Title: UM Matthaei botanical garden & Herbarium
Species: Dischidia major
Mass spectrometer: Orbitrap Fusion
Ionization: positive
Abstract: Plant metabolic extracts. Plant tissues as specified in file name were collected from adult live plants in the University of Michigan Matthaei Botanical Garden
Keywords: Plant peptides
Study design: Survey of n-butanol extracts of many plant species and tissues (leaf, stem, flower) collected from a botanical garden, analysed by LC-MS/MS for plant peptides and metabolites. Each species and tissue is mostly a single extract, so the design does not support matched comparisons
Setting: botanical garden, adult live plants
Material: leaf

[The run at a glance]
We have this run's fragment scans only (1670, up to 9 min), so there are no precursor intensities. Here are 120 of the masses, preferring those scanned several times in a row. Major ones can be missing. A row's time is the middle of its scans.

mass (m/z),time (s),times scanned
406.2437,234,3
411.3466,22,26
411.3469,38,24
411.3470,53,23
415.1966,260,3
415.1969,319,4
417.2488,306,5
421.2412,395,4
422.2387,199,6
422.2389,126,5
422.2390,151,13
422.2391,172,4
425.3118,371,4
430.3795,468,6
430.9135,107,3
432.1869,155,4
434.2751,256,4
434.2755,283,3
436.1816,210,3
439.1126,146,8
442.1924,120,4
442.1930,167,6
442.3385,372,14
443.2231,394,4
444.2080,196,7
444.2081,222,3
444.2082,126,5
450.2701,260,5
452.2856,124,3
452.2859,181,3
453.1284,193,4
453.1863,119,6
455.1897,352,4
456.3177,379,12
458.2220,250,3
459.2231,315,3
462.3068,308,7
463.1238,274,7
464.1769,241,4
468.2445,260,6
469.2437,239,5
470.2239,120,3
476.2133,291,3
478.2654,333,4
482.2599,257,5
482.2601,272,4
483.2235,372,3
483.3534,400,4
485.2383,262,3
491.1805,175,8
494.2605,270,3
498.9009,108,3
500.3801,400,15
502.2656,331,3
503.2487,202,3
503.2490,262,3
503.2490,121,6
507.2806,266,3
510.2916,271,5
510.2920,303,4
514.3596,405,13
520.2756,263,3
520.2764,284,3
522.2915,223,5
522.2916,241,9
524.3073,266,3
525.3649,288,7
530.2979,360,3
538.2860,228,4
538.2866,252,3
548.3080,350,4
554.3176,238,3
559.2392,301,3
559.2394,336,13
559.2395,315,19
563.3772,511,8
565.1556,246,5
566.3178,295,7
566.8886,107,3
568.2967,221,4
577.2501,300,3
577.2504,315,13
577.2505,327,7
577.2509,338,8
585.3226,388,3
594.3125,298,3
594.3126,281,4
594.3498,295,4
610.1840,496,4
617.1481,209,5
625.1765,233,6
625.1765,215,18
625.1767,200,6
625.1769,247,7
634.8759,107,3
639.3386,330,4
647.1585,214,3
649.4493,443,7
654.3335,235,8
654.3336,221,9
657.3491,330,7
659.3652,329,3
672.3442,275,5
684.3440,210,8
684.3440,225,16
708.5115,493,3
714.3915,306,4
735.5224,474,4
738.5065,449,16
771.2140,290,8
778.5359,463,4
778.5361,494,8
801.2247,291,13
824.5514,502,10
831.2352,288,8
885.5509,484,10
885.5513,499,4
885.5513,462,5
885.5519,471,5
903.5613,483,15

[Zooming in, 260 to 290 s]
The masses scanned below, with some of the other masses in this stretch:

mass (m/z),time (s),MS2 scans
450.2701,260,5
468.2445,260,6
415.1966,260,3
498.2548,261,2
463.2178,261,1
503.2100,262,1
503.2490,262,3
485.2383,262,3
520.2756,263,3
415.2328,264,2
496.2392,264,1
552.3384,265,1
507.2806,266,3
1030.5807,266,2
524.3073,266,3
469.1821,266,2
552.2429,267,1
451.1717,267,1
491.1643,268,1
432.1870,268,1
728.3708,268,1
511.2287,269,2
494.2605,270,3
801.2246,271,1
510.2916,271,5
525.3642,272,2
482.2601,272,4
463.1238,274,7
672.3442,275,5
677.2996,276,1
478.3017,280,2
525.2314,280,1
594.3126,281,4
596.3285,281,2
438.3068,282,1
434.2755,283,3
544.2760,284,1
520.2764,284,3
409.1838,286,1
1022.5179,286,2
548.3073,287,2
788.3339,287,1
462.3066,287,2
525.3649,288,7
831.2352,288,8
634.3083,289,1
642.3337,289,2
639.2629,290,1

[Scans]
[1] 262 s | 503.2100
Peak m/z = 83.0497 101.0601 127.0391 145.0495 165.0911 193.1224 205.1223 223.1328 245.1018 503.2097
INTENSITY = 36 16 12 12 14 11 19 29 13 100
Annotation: Likely formula C21H36O12 ([M+Na]+, ion C21H36NaO12+). Likely class: Fatty Acyls. A better scan would help confirm this.
Assigned peaks:
- 83.0497: C5H7O+
- 101.0601: C5H9O2+
- 145.0495: C6H9O4+
- 165.0911: C10H13O2+
- 193.1224: C12H17O2+
- 205.1223: C13H17O2+
- 223.1328: C13H19O3+
- 245.1018: C11H17O6+
- 503.2097: C21H36NaO12+ precursor

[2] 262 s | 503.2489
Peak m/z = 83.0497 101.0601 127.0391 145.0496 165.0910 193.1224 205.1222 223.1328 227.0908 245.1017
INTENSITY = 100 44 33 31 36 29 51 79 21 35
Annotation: Likely formula C24H38O11 ([M+H]+, ion C24H39O11+).
Assigned peaks:
- 83.0497: C5H7O+
- 101.0601: C5H9O2+
- 145.0496: C6H9O4+
- 165.0910: C10H13O2+
- 193.1224: C12H17O2+
- 205.1222: C13H17O2+
- 223.1328: C13H19O3+
- 227.0908: C11H15O5+
- 245.1017: C11H17O6+

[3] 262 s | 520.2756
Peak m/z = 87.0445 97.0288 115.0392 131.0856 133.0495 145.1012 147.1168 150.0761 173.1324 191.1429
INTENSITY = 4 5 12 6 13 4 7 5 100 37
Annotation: Elutes with scan 2, and together they fit one molecule, C24H38O11, as [M+H]+ there and [M+NH4]+ here. That would make the ion C24H42NO11+.
Assigned peaks:
- 87.0445: C4H7O2+
- 97.0288: C5H5O2+
- 115.0392: C5H7O3+
- 133.0495: C5H9O4+
- 173.1324: C13H17+
- 191.1429: C13H19O+

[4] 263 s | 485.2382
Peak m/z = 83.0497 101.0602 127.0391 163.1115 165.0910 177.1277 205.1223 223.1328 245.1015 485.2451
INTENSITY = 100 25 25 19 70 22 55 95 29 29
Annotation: Composition C24H37O10+; not identified further. Likely class: Fatty Acyls. A better scan would help confirm this.
Assigned peaks:
- 83.0497: C5H7O+
- 101.0602: C5H9O2+
- 163.1115: C11H15O+
- 165.0910: C10H13O2+
- 177.1277: C12H17O+
- 205.1223: C13H17O2+
- 223.1328: C13H19O3+
- 245.1015: C11H17O6+

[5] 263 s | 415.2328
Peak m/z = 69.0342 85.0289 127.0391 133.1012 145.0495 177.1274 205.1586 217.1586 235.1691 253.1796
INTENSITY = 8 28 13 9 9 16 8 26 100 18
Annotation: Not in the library, but it fragments like icariside B5 (CC1=CC(=O)CC(C)(C)C1(O)CCC(C)OC1OC(CO)C(O)C(O)C1O) offset by +26.0157 = +C2H2. That gives C21H34O8 ([M+H]+). The scaffold is a hypothesis.
Assigned peaks:
- 69.0342: C4H5O+
- 85.0289: C4H5O2+
- 133.1012: C10H13+
- 145.0495: C6H9O4+
- 177.1274: C12H17O+
- 217.1586: C15H21O+
- 235.1691: C15H23O2+
- 253.1796: C15H25O3+

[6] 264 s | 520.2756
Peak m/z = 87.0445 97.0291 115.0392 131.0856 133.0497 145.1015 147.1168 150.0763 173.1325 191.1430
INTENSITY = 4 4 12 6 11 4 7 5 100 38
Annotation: Comes out with scan 2, and the two masses fit one molecule, C24H38O11, as [M+H]+ there and [M+NH4]+ here. So this ion is probably C24H42NO11+.
Assigned peaks:
- 87.0445: C4H7O2+
- 97.0291: C5H5O2+
- 115.0392: C5H7O3+
- 131.0856: C10H11+
- 133.0497: C5H9O4+
- 147.1168: C11H15+
- 150.0763: C5H12NO4+
- 173.1325: C13H17+
- 191.1430: C13H19O+

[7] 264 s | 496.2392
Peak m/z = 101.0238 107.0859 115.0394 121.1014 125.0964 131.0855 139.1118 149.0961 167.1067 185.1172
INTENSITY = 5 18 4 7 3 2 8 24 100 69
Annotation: Likely formula C21H34O12 ([M+NH4]+, ion C21H38NO12+).
Assigned peaks:
- 101.0238: C4H5O3+
- 107.0859: C8H11+
- 121.1014: C9H13+
- 139.1118: C9H15O+
- 149.0961: C10H13O+
- 167.1067: C10H15O2+
- 185.1172: C10H17O3+

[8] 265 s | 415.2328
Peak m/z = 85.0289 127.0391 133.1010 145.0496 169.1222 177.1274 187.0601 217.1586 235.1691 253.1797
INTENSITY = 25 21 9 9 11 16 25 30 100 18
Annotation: Likely formula C21H34O8 ([M+H]+, ion C21H35O8+).
Assigned peaks:
- 85.0289: C4H5O2+
- 133.1010: C10H13+
- 145.0496: C6H9O4+
- 169.1222: C10H17O2+
- 177.1274: C12H17O+
- 187.0601: C8H11O5+
- 217.1586: C15H21O+
- 235.1691: C15H23O2+
- 253.1797: C15H25O3+

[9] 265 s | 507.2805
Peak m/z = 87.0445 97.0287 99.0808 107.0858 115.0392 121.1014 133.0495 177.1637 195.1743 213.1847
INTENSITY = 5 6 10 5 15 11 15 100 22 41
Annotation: Composition C24H43O11+; not identified further.
Assigned peaks:
- 87.0445: C4H7O2+
- 97.0287: C5H5O2+
- 99.0808: C6H11O+
- 107.0858: C8H11+
- 115.0392: C5H7O3+
- 121.1014: C9H13+
- 133.0495: C5H9O4+
- 177.1637: C13H21+
- 195.1743: C13H23O+
- 213.1847: C13H25O2+

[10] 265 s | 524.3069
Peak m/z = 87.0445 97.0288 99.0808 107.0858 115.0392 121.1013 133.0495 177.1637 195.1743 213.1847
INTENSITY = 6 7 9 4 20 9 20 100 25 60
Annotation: Likely formula C24H42O11 ([M+NH4]+, ion C24H46NO11+).
Assigned peaks:
- 87.0445: C4H7O2+
- 97.0288: C5H5O2+
- 99.0808: C6H11O+
- 107.0858: C8H11+
- 115.0392: C5H7O3+
- 121.1013: C9H13+
- 133.0495: C5H9O4+
- 177.1637: C13H21+
- 195.1743: C13H23O+
- 213.1847: C13H25O2+

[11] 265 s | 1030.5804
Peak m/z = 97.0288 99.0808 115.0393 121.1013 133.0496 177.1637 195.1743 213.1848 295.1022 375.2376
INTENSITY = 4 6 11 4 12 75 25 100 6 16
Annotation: Appears at about the same time as scan 10, and together they fit one molecule, C24H42O11, as [M+NH4]+ there and [2M+NH4]+ here. Tentatively CC(O)C=CC1C(C)CC(OC2OC(COC3OCC(O)(CO)C3O)C(O)C(O)C2O)CC1(C)C or a related isomer (C24H42O11, [2M+NH4]+). Another ion of the same compound would help confirm this.
Assigned peaks:
- 99.0808: C6H11O+
- 115.0393: C5H7O3+
- 133.0496: C5H9O4+
- 177.1637: C13H21+
- 195.1743: C13H23O+
- 213.1848: C13H25O2+
- 295.1022: C11H19O9+
- 375.2376: C19H35O7+

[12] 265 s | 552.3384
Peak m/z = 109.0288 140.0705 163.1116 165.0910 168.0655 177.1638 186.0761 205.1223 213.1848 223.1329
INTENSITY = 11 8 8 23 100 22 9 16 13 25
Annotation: Tentative composition C26H50NO11+.
Structure candidates, most likely first:
- 16% CC1(O)CCCC2(C)CCC(C(C)(C)OC3OC(COC4OCC(O)(CO)C4O)C(O)C(O)C3O)CC12 as [M+NH4]+
- 12% CCCCCCCCOC1OC(CO)C(O)C(OC2OC(CO)C(O)C(O)C2OCC(C)C)C1NC(C)=O as [M+H]+
- 72% not listed
Assigned peaks:
- 109.0288: C6H5O2+
- 140.0705: C7H10NO2+
- 163.1116: C11H15O+
- 165.0910: C10H13O2+
- 168.0655: C8H10NO3+
- 177.1638: C13H21+
- 186.0761: C8H12NO4+
- 205.1223: C13H17O2+
- 213.1848: C13H25O2+
- 223.1329: C13H19O3+

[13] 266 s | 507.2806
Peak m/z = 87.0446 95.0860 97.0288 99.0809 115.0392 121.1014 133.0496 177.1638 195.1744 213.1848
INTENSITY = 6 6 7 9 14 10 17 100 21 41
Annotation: Appears at about the same time as scan 11, and together they fit one molecule, C24H42O11, as [2M+NH4]+ there and [M+H]+ here. The ion is then C24H43O11+.
Assigned peaks:
- 87.0446: C4H7O2+
- 95.0860: C7H11+
- 97.0288: C5H5O2+
- 99.0809: C6H11O+
- 115.0392: C5H7O3+
- 121.1014: C9H13+
- 133.0496: C5H9O4+
- 177.1638: C13H21+
- 195.1744: C13H23O+
- 213.1848: C13H25O2+

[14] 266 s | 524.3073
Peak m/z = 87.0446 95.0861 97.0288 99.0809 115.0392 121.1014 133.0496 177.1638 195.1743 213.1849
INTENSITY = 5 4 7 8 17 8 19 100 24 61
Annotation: Elutes with scan 11, and the two masses fit one molecule, C24H42O11, as [2M+NH4]+ there and [M+NH4]+ here. The ion is then C24H46NO11+.
Assigned peaks:
- 87.0446: C4H7O2+
- 97.0288: C5H5O2+
- 99.0809: C6H11O+
- 115.0392: C5H7O3+
- 121.1014: C9H13+
- 133.0496: C5H9O4+
- 177.1638: C13H21+
- 195.1743: C13H23O+
- 213.1849: C13H25O2+

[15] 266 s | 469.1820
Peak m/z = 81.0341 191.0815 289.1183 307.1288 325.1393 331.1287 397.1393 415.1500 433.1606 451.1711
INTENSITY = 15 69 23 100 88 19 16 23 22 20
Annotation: Tentative composition C21H29N2O10+.
Assigned peaks:
- 81.0341: C5H5O+
- 191.0815: C10H11N2O2+
- 289.1183: C15H17N2O4+
- 307.1288: C15H19N2O5+
- 325.1393: C15H21N2O6+
- 331.1287: C17H19N2O5+
- 397.1393: C21H21N2O6+
- 415.1500: C21H23N2O7+ (3 H2O lost)
- 433.1606: C21H25N2O8+ (2 H2O lost)
- 451.1711: C21H27N2O9+ (H2O lost)

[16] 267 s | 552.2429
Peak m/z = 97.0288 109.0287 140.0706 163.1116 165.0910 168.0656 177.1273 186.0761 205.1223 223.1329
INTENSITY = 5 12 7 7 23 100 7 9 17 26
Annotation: Tentative composition C27H38NO11+.
Structure candidates for C27H37NO11 [M+H]+, most likely first:
- 14% CC(=O)NC1C(OCCCCCC(=O)OCc2ccccc2)OC(COC(C)=O)C(OC(C)=O)C1OC(C)=O
- 7% CC(=O)NC1C(OC(C)(C)CCC(=O)OCc2ccccc2)OC(COC(C)=O)C(OC(C)=O)C1OC(C)=O
- 79% not listed
Assigned peaks:
- 97.0288: C5H5O2+
- 109.0287: C6H5O2+
- 140.0706: C7H10NO2+
- 163.1116: C11H15O+
- 165.0910: C10H13O2+
- 168.0656: C8H10NO3+
- 177.1273: C12H17O+
- 186.0761: C8H12NO4+
- 205.1223: C13H17O2+
- 223.1329: C13H19O3+

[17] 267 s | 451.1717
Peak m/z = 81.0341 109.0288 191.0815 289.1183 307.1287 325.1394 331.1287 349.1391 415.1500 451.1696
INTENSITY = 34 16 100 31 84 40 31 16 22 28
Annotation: Precursor loses 2 H2O to 415.1500, C6H10O5 to 289.1183. Formula candidates: C21H27N2O9+, score 0.64. If right, neutral C21H26N2O9, [M+H]+. Under C21H27N2O9+: assigned ions: 415.1500 C21H23N2O7+, 349.1391 C17H21N2O6+, 331.1287 C17H19N2O5+, 325.1394 C15H21N2O6+, 307.1287 C15H19N2O5+, 289.1183 C15H17N2O4+, 191.0815 C10H11N2O2+, 109.0288 C6H5O2+, 81.0341 C5H5O+. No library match.

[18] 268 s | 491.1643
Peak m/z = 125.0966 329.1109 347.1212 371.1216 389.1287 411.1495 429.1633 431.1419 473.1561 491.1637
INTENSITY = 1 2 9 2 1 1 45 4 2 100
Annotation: Tentative composition C21H28N2NaO10+. Another ion of the same compound would help confirm this.
Assigned peaks:
- 329.1109: C15H18N2NaO5+
- 347.1212: C15H20N2NaO6+
- 371.1216: C17H20N2NaO6+
- 429.1633: C20H26N2NaO7+ (CH2O3 lost)
- 431.1419: C19H24N2NaO8+ (C2H4O2 lost)
- 491.1637: C21H28N2NaO10+ precursor

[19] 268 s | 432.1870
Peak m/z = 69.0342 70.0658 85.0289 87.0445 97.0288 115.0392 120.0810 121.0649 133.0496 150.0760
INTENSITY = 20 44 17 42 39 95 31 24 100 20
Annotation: Composition C19H30NO10+; not identified further.
Assigned peaks:
- 69.0342: C4H5O+
- 85.0289: C4H5O2+
- 87.0445: C4H7O2+
- 97.0288: C5H5O2+
- 115.0392: C5H7O3+
- 121.0649: C8H9O+
- 133.0496: C5H9O4+
- 150.0760: C5H12NO4+

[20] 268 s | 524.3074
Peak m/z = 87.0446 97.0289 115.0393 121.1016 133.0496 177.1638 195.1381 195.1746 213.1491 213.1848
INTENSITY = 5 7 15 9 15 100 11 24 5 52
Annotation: Comes out with scan 11, and the two masses fit one molecule, C24H42O11, as [2M+NH4]+ there and [M+NH4]+ here. The ion is then C24H46NO11+.
Assigned peaks:
- 87.0446: C4H7O2+
- 97.0289: C5H5O2+
- 115.0393: C5H7O3+
- 121.1016: C9H13+
- 133.0496: C5H9O4+
- 177.1638: C13H21+
- 195.1381: C12H19O2+
- 195.1746: C13H23O+
- 213.1491: C12H21O3+
- 213.1848: C13H25O2+

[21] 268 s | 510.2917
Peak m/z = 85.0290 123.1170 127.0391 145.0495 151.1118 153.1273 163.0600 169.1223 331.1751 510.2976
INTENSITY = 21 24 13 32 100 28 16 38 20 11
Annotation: Tentative composition C23H44NO11+.
Assigned peaks:
- 85.0290: C4H5O2+
- 123.1170: C9H15+
- 145.0495: C6H9O4+
- 151.1118: C10H15O+
- 153.1273: C10H17O+
- 163.0600: C6H11O5+
- 169.1223: C10H17O2+
- 331.1751: C16H27O7+

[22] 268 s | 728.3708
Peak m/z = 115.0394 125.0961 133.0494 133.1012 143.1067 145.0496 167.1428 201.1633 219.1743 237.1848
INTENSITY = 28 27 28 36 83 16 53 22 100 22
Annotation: Likely formula C32H54O17 ([M+NH4]+, ion C32H58NO17+).
Structure candidates for C32H54O17 [M+NH4]+, most likely first:
- 19% Atractyloside H, C=C1C(O)C(OC2OC(COC3OCC(O)(CO)C3O)C(O)C(O)C2O)CC2(C)CCC(C(C)(C)OC3OC(CO)C(O)C(O)C3O)CC12
- 3% C=C1CC(OC2OC(COC3OCC(O)(CO)C3O)C(O)C(O)C2O)CC2(C)CCC(C(C)(C)OC3OC(CO)C(O)C(O)C3O)CC12O (in silico)
- 78% not listed
Assigned peaks:
- 115.0394: C5H7O3+
- 125.0961: C8H13O+
- 133.0494: C5H9O4+
- 133.1012: C10H13+
- 143.1067: C8H15O2+
- 145.0496: C6H9O4+
- 167.1428: C11H19O+
- 201.1633: C15H21+
- 219.1743: C15H23O+
- 237.1848: C15H25O2+

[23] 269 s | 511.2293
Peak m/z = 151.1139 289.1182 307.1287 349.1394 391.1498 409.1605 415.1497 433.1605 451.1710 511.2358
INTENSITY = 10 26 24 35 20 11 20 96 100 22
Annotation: Formula candidates: C24H35N2O10+, score 0.50. If right, neutral C24H34N2O10, [M+H]+. Under C24H35N2O10+: fragment formulas: 451.1710 C21H27N2O9+, 433.1605 C21H25N2O8+, 415.1497 C21H23N2O7+, 409.1605 C19H25N2O8+, 391.1498 C19H23N2O7+, 349.1394 C17H21N2O6+, 307.1287 C15H19N2O5+, 289.1182 C15H17N2O4+. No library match.

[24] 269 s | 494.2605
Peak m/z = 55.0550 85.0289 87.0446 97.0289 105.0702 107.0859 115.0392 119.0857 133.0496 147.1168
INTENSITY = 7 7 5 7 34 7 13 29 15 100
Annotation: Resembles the [M+NH4]+ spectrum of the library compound (CC(=CCC(COC1OC(CO)C(O)C(O)C1O)C(C)C(=O)O)CC1CC(C)C(=O)O1, m/z 464.2490); the precursor differs by +CH2O. So [M+NH4]+ of C22H36O11. The formula is firmer than the structure.
Assigned peaks:
- 55.0550: C4H7+
- 85.0289: C4H5O2+
- 87.0446: C4H7O2+
- 105.0702: C8H9+
- 107.0859: C8H11+
- 115.0392: C5H7O3+
- 119.0857: C9H11+
- 147.1168: C11H15+

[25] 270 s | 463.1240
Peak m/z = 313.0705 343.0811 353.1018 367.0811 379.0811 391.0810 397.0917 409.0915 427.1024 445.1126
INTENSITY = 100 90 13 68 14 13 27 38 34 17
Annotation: Composition C22H23O11+; not identified further.
Assigned peaks:
- 313.0705: C17H13O6+
- 343.0811: C18H15O7+
- 353.1018: C20H17O6+
- 367.0811: C20H15O7+
- 379.0811: C21H15O7+
- 391.0810: C22H15O7+
- 397.0917: C21H17O8+
- 409.0915: C22H17O8+ (3 H2O lost)
- 427.1024: C22H19O9+ (2 H2O lost)
- 445.1126: C22H21O10+ (H2O lost)

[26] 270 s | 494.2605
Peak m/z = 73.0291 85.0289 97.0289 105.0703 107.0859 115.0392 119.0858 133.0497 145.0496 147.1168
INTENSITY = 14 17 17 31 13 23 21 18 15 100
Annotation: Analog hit: a known compound | CC(O)C=CC1C(C)CC(OC2OC(COC3OCC(O)(CO)C3O)C(O)C(O)C2O)CC1(C)C | [M+NH4]+ | delta -30.0470 | -C2H6. Likely C22H36O11, observed as [M+NH4]+. The link is tentative.
Assigned peaks:
- 85.0289: C4H5O2+
- 97.0289: C5H5O2+
- 105.0703: C8H9+
- 107.0859: C8H11+
- 115.0392: C5H7O3+
- 133.0497: C5H9O4+
- 145.0496: C6H9O4+
- 147.1168: C11H15+

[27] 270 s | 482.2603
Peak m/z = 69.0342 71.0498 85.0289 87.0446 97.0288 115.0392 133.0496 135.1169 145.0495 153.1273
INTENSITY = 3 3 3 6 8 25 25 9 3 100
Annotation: Likely formula C21H36O11 ([M+NH4]+, ion C21H40NO11+).
Structure candidates for C21H36O11 [M+NH4]+, most likely first:
- 13% C=CC1(C)CCC(C(C)(C)OC2OC(COC3OCC(O)(CO)C3O)C(O)C(O)C2O)O1
- 4% CC1(C)C2CCC(O)(COC3OC(COC4OCC(O)(CO)C4O)C(O)C(O)C3O)C1C2
- 4% CC1(C)OC2(C)CCC1CC2OC1OC(COC2OCC(O)(CO)C2O)C(O)C(O)C1O
- 4% Linalool oxide D 3-[apiosyl-(1->6)-glucoside], C=CC1(C)CCC(OC2OC(COC3OCC(O)(CO)C3O)C(O)C(O)C2O)C(C)(C)O1
- 75% not listed
Assigned peaks:
- 87.0446: C4H7O2+
- 97.0288: C5H5O2+
- 115.0392: C5H7O3+
- 133.0496: C5H9O4+
- 135.1169: C10H15+
- 153.1273: C10H17O+

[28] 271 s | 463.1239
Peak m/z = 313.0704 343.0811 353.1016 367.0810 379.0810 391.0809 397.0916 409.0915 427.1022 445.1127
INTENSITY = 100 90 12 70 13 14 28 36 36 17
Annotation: Composition C22H23O11+; not identified further.
Assigned peaks:
- 313.0704: C17H13O6+
- 343.0811: C18H15O7+
- 353.1016: C20H17O6+
- 367.0810: C20H15O7+
- 379.0810: C21H15O7+
- 391.0809: C22H15O7+
- 397.0916: C21H17O8+
- 409.0915: C22H17O8+ (3 H2O lost)
- 427.1022: C22H19O9+ (2 H2O lost)
- 445.1127: C22H21O10+ (H2O lost)

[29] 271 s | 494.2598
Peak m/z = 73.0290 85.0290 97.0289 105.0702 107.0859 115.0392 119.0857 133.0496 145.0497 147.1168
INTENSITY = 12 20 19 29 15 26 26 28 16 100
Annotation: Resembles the [M+NH4]+ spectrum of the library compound (CC(O)C=CC1C(C)CC(OC2OC(COC3OCC(O)(CO)C3O)C(O)C(O)C2O)CC1(C)C, m/z 524.3065); the precursor differs by -C2H6. So [M+NH4]+ of C22H36O11. The formula is firmer than the structure.
Assigned peaks:
- 85.0290: C4H5O2+
- 97.0289: C5H5O2+
- 105.0702: C8H9+
- 107.0859: C8H11+
- 115.0392: C5H7O3+
- 133.0496: C5H9O4+
- 145.0497: C6H9O4+
- 147.1168: C11H15+

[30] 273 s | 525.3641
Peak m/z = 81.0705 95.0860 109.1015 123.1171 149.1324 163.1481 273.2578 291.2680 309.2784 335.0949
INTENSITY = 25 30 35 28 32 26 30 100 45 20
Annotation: Likely formula C26H52O10 ([M+H]+, ion C26H53O10+). A better scan would help confirm this.
Assigned peaks:
- 81.0705: C6H9+
- 95.0860: C7H11+
- 109.1015: C8H13+
- 123.1171: C9H15+
- 149.1324: C11H17+
- 163.1481: C12H19+
- 273.2578: C20H33+

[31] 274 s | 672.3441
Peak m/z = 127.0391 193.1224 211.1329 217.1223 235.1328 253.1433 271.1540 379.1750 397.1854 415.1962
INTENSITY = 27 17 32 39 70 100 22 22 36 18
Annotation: No confident formula. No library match.

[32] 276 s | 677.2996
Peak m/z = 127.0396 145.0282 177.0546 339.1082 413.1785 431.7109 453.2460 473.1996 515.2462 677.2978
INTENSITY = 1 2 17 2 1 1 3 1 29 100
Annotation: Precursor loses C6H10O5 to 515.2462. No confident formula. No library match.

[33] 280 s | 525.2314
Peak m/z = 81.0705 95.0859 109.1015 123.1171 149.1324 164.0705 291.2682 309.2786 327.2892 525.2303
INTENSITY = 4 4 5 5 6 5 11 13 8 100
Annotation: Likely formula C24H38O11 ([M+Na]+, ion C24H38NaO11+).
Assigned peaks:
- 81.0705: C6H9+
- 95.0859: C7H11+
- 109.1015: C8H13+
- 123.1171: C9H15+
- 149.1324: C11H17+
- 291.2682: C20H35O+
- 309.2786: C20H37O2+
- 525.2303: C24H38NaO11+ precursor

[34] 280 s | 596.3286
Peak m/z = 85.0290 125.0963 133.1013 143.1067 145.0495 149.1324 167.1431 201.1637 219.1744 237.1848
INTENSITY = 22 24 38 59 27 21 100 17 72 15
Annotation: Likely formula C27H46O13 ([M+NH4]+, ion C27H50NO13+).
Assigned peaks:
- 85.0290: C4H5O2+
- 125.0963: C8H13O+
- 133.1013: C10H13+
- 143.1067: C8H15O2+
- 145.0495: C6H9O4+
- 149.1324: C11H17+
- 167.1431: C11H19O+
- 201.1637: C15H21+
- 219.1744: C15H23O+
- 237.1848: C15H25O2+

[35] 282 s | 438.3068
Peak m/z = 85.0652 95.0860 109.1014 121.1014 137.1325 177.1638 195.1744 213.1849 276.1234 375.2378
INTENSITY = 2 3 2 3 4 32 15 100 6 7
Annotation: Formula candidates: C21H44NO8+, score 0.66. If right, neutral C21H40O8, [M+NH4]+. Under C21H44NO8+: fragments: 375.2378 C19H35O7+, 213.1849 C13H25O2+, 195.1744 C13H23O+, 177.1638 C13H21+, 137.1325 C10H17+. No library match.

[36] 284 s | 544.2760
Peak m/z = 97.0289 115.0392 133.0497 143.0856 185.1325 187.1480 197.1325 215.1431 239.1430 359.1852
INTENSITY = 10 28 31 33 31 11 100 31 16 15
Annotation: Likely formula C26H38O11 ([M+NH4]+, ion C26H42NO11+).
Assigned peaks:
- 97.0289: C5H5O2+
- 115.0392: C5H7O3+
- 133.0497: C5H9O4+
- 143.0856: C11H11+
- 185.1325: C14H17+
- 187.1480: C14H19+
- 197.1325: C15H17+
- 215.1431: C15H19O+
- 239.1430: C17H19O+

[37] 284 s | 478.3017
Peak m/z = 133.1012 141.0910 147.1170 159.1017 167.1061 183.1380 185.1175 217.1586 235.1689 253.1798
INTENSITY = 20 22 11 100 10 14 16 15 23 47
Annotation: Likely formula C23H40O9 ([M+NH4]+, ion C23H44NO9+).
Assigned peaks:
- 133.1012: C10H13+
- 141.0910: C8H13O2+
- 147.1170: C11H15+
- 159.1017: C8H15O3+
- 167.1061: C10H15O2+
- 183.1380: C11H19O2+
- 185.1175: C10H17O3+
- 217.1586: C15H21O+
- 235.1689: C15H23O2+
- 253.1798: C15H25O3+

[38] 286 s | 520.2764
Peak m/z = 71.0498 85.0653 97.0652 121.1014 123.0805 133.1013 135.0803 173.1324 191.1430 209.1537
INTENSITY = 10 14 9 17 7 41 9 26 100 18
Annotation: Appears at about the same time as scan 33, and the two masses fit one molecule, C24H38O11, as [M+Na]+ there and [M+NH4]+ here. The ion is then C24H42NO11+.
Structure candidates for C24H38O11 [M+NH4]+, most likely first:
- 23% CC(=O)C=CC1=C(C)CC(OC2OC(COC3OCC(O)(CO)C3O)C(O)C(O)C2O)CC1(C)C
- 4% CC1=CC(=O)CC(C)(C)C1C=CC(C)OC1OC(CO)C(O)C(O)C1OC1OCC(O)(CO)C1O
- 73% not listed
Assigned peaks:
- 71.0498: C4H7O+
- 85.0653: C5H9O+
- 97.0652: C6H9O+
- 121.1014: C9H13+
- 123.0805: C8H11O+
- 133.1013: C10H13+
- 135.0803: C9H11O+
- 173.1324: C13H17+
- 191.1430: C13H19O+
- 209.1537: C13H21O2+

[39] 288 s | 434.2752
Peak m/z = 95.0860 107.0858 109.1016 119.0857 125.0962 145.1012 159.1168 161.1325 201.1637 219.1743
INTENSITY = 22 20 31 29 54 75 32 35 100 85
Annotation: Likely formula C21H36O8 ([M+NH4]+, ion C21H40NO8+).
Assigned peaks:
- 95.0860: C7H11+
- 107.0858: C8H11+
- 109.1016: C8H13+
- 119.0857: C9H11+
- 125.0962: C8H13O+
- 145.1012: C11H13+
- 159.1168: C12H15+
- 161.1325: C12H17+
- 201.1637: C15H21+
- 219.1743: C15H23O+

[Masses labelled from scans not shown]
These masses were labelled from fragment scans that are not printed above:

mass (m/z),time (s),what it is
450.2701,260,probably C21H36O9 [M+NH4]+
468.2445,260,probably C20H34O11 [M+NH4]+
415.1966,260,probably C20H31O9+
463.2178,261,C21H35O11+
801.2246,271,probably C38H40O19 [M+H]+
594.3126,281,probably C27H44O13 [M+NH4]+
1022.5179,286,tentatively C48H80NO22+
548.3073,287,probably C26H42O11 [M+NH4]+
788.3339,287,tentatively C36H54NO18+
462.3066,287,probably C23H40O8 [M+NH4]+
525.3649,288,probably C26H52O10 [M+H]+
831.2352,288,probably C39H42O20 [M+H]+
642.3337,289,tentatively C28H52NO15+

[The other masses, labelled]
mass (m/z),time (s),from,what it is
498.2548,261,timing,probably [M+NH4]+ of the molecule that gives 503.2100 (C21H36O12)
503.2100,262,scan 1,probably C21H36O12 [M+Na]+
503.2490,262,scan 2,probably C24H38O11 [M+H]+
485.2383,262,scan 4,probably C24H37O10+
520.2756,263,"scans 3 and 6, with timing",probably [M+NH4]+ of the molecule that gives 503.2490 (C24H38O11)
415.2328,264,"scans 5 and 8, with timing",probably [M+H-H2O]+ of the molecule that gives 450.2701 (C21H36O9)
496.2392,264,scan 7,probably C21H34O12 [M+NH4]+
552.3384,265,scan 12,tentatively C26H50NO11+
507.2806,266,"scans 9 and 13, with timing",probably [M+H]+ of the molecule that gives 1030.5807 (C24H42O11)
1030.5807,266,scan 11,"tentatively CC(O)C=CC1C(C)CC(OC2OC(COC3OCC(O)(CO)C3O)C(O)C(O)C2O)CC1(C)C or an isomer, C24H42O11 [2M+NH4]+"
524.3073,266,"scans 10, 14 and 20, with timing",probably [M+NH4]+ of the molecule that gives 1030.5807 (C24H42O11)
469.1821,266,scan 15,tentatively C21H29N2O10+
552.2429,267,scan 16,tentatively C27H38NO11+
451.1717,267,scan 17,not assigned
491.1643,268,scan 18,tentatively C21H28N2NaO10+
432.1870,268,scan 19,C19H30NO10+
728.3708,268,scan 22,probably C32H54O17 [M+NH4]+
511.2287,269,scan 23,not assigned
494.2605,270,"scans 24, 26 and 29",probably C22H36O11 [M+NH4]+
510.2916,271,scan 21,tentatively C23H44NO11+
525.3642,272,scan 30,probably C26H52O10 [M+H]+
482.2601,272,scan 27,probably C21H36O11 [M+NH4]+
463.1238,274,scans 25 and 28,C22H23O11+
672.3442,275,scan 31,not assigned
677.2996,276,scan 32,not assigned
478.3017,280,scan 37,probably C23H40O9 [M+NH4]+
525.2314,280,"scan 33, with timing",probably [M+Na]+ of the molecule that gives 520.2764 (C24H38O11)
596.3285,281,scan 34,probably C27H46O13 [M+NH4]+
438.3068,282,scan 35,not assigned
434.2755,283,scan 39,probably C21H36O8 [M+NH4]+
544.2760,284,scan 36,probably C26H38O11 [M+NH4]+
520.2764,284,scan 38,probably C24H38O11 [M+NH4]+
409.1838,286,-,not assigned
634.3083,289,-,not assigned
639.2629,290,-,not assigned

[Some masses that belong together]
- At 260 s, 2 masses probably come from one molecule, C21H36O9: 450.2701 [M+NH4]+ and 415.2328 [M+H-H2O]+.
- At 262 s, 2 masses probably come from one molecule, C21H36O12: 503.2100 [M+Na]+ and 498.2548 [M+NH4]+.
- At 262 s, 2 masses probably come from one molecule, C24H38O11: 503.2490 [M+H]+ and 520.2756 [M+NH4]+.
- At 266 s, 3 masses probably come from one molecule, tentatively CC(O)C=CC1C(C)CC(OC2OC(COC3OCC(O)(CO)C3O)C(O)C(O)C2O)CC1(C)C or an isomer (C24H42O11): 1030.5807 [2M+NH4]+, 507.2806 [M+H]+ and 524.3073 [M+NH4]+.
- At 284 s, 2 masses probably come from one molecule, C24H38O11: 520.2764 [M+NH4]+ and 525.2314 [M+Na]+.